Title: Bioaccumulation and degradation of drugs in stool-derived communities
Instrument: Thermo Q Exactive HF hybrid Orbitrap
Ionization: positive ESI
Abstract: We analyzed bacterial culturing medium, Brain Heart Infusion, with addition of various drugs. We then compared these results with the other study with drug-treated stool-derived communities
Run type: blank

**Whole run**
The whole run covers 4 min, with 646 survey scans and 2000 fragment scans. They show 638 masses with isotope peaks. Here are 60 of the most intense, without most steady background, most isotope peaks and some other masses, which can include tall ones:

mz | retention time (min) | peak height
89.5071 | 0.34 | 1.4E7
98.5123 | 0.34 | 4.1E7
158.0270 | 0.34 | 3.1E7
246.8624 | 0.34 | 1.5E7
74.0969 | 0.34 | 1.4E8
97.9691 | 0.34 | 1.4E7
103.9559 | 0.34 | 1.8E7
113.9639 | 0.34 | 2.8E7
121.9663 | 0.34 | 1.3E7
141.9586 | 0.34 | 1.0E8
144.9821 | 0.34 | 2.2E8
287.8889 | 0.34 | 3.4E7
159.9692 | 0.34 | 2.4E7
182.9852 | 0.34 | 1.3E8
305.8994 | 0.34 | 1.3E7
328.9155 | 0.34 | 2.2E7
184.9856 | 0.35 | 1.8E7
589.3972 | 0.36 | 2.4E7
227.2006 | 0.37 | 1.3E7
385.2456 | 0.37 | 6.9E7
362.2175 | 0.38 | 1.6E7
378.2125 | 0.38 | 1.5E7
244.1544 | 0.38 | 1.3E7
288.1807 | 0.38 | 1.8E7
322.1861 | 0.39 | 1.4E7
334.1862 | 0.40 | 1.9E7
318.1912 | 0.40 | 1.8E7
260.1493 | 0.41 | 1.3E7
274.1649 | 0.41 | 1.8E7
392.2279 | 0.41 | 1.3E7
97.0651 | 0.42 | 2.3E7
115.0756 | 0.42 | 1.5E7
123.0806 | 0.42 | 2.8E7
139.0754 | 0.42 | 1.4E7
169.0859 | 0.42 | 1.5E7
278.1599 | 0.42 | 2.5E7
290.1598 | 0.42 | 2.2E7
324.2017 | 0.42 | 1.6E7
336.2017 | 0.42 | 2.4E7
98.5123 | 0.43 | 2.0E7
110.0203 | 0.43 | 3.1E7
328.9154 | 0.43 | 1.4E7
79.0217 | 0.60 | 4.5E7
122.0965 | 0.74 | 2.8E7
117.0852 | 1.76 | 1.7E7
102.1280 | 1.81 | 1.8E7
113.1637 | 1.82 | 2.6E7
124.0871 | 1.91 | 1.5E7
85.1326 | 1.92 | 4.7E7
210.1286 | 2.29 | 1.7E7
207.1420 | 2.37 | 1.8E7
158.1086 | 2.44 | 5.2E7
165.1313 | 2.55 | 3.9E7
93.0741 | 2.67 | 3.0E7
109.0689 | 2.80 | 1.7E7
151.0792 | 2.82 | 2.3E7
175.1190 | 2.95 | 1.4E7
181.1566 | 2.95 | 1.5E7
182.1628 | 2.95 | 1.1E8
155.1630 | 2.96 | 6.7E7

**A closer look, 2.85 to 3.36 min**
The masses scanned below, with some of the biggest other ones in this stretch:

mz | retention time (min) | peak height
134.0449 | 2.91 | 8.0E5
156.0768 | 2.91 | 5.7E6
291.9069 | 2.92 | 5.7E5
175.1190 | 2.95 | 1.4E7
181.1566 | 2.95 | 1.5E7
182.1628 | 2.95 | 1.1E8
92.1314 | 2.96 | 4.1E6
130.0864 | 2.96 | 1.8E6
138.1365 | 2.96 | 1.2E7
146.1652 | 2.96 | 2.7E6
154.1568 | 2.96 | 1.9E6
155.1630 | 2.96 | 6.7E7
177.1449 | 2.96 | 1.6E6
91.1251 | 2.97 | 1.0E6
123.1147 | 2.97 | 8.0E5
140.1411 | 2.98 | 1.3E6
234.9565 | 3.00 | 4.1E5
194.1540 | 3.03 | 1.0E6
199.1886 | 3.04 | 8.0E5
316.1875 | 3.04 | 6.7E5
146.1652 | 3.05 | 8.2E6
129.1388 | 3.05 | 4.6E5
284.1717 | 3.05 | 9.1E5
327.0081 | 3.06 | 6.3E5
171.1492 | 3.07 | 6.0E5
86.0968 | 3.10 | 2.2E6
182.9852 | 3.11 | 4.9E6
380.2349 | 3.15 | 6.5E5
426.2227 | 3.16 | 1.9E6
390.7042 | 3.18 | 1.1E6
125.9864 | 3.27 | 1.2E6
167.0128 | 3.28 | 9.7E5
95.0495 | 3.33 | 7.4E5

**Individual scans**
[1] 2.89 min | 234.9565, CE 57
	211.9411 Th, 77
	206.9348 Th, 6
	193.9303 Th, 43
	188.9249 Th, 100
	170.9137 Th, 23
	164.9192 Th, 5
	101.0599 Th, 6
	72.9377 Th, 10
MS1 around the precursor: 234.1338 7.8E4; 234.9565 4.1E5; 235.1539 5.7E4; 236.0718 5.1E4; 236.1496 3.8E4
Likely inorganic or metal-containing ion.

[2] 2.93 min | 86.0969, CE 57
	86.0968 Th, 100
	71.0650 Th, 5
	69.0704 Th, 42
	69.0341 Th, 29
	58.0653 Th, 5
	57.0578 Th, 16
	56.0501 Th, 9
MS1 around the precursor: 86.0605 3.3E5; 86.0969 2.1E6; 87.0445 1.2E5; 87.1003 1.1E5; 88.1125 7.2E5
Likely formula C5H11N ([M+H]+, ion C5H12N+).
Ranked candidates for C5H11N [M+H]+: 0.15 pentan-2-imine, CCCC(C)=N | 0.10 Piperidine, C1CCNCC1 | 0.75 not listed
Fragment ions: m/z 56.0501 C3H6N+ | m/z 58.0653 C3H8N+ | m/z 69.0704 C5H9+ | m/z 86.0968 C5H12N+ precursor

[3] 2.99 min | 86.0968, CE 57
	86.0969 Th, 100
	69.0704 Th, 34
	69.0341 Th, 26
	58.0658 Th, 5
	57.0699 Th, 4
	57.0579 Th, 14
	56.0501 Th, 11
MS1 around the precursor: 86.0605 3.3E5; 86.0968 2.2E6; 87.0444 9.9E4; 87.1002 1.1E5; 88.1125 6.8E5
Likely formula C5H11N ([M+H]+, ion C5H12N+).
Ranked candidates for C5H11N [M+H]+: 0.15 pentan-2-imine, CCCC(C)=N | 0.10 Piperidine, C1CCNCC1 | 0.75 not listed
Fragment ions: m/z 56.0501 C3H6N+ | m/z 57.0699 C4H9+ | m/z 58.0658 C3H8N+ | m/z 69.0704 C5H9+ | m/z 86.0969 C5H12N+ precursor

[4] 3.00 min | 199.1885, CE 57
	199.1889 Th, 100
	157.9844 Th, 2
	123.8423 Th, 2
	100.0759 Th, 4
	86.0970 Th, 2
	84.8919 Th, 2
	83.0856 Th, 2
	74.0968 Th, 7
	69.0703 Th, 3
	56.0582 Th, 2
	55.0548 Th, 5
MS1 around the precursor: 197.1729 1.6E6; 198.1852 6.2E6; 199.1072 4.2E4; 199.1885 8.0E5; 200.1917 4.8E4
[M+H]+ of C12H23NO; best candidate, uncertain: Azacyclotridecan-2-one, O=C1CCCCCCCCCCCN1. The selected precursor is its M+1 isotope peak.

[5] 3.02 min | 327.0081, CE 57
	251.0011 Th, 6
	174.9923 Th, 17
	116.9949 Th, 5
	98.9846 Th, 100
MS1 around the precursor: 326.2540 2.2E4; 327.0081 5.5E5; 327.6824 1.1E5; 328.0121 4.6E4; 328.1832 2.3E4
Best ion formula, uncertain: C9H19Cl3O4P+. Class: Organic phosphoric acids and derivatives.

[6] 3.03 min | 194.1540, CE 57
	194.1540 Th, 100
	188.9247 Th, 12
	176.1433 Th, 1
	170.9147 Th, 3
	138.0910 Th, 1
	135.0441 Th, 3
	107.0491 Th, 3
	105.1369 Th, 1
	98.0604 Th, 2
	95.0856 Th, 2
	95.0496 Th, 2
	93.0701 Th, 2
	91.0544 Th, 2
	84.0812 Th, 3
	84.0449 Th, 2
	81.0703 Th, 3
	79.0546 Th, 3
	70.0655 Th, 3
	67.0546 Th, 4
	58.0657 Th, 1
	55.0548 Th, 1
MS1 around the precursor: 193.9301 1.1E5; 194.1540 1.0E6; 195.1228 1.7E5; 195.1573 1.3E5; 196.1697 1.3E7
The ion is C12H20NO+.
Fragment ions: m/z 55.0548 C4H7+ | m/z 58.0657 C3H8N+ | m/z 67.0546 C5H7+ | m/z 70.0655 C4H8N+ | m/z 79.0546 C6H7+ | m/z 81.0703 C6H9+ | m/z 84.0449 C4H6NO+ | m/z 84.0812 C5H10N+ | m/z 91.0544 C7H7+ | m/z 93.0701 C7H9+ | m/z 95.0496 C6H7O+ | m/z 95.0856 C7H11+ | m/z 98.0604 C5H8NO+ | m/z 107.0491 C7H7O+ | m/z 138.0910 C8H12NO+ | m/z 176.1433 C12H18N+ | m/z 194.1540 C12H20NO+ precursor

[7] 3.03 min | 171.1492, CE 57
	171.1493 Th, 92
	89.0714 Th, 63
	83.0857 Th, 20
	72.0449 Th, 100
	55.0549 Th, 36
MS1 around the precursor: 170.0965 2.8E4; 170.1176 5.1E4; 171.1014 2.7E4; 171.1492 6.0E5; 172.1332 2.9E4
Likely formula C9H18N2O ([M+H]+, ion C9H19N2O+).
Ranked candidates for C9H18N2O [M+H]+: 0.28 3-Cyclohexyl-1,1-dimethylurea, CN(C)C(=O)NC1CCCCC1 | 0.72 not listed
Fragment ions: m/z 55.0549 C4H7+ | m/z 72.0449 C3H6NO+ | m/z 83.0857 C6H11+ | m/z 89.0714 C3H9N2O+ | m/z 171.1493 C9H19N2O+ precursor

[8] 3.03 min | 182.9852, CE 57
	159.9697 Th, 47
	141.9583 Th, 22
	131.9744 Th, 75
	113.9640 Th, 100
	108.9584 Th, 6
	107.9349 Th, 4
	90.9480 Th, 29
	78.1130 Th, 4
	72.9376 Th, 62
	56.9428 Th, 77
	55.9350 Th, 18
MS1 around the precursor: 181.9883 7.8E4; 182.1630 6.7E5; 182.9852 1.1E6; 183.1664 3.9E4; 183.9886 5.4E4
Likely inorganic or metal-containing ion.

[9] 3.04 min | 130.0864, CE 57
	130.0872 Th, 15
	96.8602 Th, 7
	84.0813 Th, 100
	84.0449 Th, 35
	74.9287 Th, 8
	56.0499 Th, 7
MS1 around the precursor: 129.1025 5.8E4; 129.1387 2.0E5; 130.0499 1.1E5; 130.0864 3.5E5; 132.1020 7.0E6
[M+H]+ of C6H11NO2; best candidate, uncertain: Pipecolic acid, O=C(O)C1CCCCN1. Class: Carboxylic acids and derivatives.
Ranked candidates for C6H11NO2 [M+H]+: 0.69 Pipecolic acid, O=C(O)C1CCCCN1 | 0.31 not listed
Fragment ions: m/z 56.0499 C3H6N+ | m/z 84.0449 C4H6NO+ | m/z 84.0813 C5H10N+ | m/z 130.0872 C6H12NO2+ precursor

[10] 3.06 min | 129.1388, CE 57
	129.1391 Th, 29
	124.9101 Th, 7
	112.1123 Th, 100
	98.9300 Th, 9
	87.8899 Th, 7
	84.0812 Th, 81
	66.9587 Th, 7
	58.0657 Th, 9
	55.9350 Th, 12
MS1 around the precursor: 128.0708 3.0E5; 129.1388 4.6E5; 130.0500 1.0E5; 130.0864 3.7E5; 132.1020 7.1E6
The ion is C7H17N2+.
Ranked candidates for C7H16N2 [M+H]+: 0.38 3-pyrrolidin-1-ylpropan-1-amine, NCCCN1CCCC1 | 0.62 not listed
Fragment ions: m/z 58.0657 C3H8N+ | m/z 84.0812 C5H10N+ | m/z 112.1123 C7H14N+ | m/z 129.1391 C7H17N2+ precursor

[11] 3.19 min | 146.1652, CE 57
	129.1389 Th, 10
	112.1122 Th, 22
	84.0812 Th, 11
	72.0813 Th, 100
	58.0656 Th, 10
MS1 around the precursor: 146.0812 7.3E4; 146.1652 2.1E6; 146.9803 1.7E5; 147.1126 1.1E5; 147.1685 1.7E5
[M+H]+, C7H19N3, NCCCCNCCCN, spermidine [level 2]. Compound class: Organic nitrogen compounds / Organonitrogen compounds.
Fragment ions: m/z 58.0656 C3H8N+ | m/z 72.0813 C4H10N+ | m/z 129.1389 C7H17N2+

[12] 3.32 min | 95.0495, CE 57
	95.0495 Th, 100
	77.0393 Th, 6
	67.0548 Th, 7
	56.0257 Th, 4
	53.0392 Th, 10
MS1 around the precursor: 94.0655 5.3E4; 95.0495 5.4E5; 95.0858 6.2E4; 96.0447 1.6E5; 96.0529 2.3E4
The ion is C6H7O+. May be an in-source fragment.
Fragment ions: m/z 53.0392 C4H5+ | m/z 67.0548 C5H7+ | m/z 77.0393 C6H5+ | m/z 95.0495 C6H7O+ precursor

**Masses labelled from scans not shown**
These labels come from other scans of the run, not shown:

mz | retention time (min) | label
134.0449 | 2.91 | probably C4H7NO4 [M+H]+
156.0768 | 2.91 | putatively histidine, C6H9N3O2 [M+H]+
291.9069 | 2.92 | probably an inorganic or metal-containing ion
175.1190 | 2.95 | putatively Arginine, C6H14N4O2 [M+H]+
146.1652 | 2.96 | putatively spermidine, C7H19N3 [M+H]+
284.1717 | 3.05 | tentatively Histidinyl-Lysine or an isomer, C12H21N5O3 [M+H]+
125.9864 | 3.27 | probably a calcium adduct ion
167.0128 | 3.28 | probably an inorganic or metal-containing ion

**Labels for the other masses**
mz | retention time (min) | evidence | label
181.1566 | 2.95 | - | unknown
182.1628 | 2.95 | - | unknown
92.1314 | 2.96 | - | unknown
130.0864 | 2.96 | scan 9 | tentatively Pipecolic acid, C6H11NO2 [M+H]+
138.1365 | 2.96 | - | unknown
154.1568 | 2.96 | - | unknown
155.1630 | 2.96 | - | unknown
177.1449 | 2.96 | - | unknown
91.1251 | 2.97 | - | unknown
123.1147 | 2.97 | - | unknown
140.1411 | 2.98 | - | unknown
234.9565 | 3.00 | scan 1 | probably an inorganic or metal-containing ion
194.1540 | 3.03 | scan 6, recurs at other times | C12H20NO+ (perhaps background, or a peak's tail)
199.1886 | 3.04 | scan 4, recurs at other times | perhaps an isotope peak of C12H24NO+ (perhaps background, or a peak's tail)
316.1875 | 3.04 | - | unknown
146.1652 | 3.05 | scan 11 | putatively spermidine, C7H19N3 [M+H]+
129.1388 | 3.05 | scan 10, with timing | probably [M+H-NH3]+ of the molecule that gives 146.1652 (putatively spermidine)
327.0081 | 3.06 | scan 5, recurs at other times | tentatively C9H19Cl3O4P+ (perhaps background, or a peak's tail)
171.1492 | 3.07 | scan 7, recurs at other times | probably C9H18N2O [M+H]+ (perhaps background, or a peak's tail)
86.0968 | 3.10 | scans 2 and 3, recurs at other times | probably C5H11N [M+H]+ (perhaps background, or a peak's tail)
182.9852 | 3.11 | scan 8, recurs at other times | probably an inorganic or metal-containing ion (perhaps background, or a peak's tail)
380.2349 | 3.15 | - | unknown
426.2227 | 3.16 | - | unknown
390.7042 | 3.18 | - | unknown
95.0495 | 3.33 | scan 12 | C6H7O+

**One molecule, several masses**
- At 3.05 min, 2 masses probably come from one molecule, putatively spermidine (C7H19N3): 146.1652 [M+H]+ and 129.1388 [M+H-NH3]+.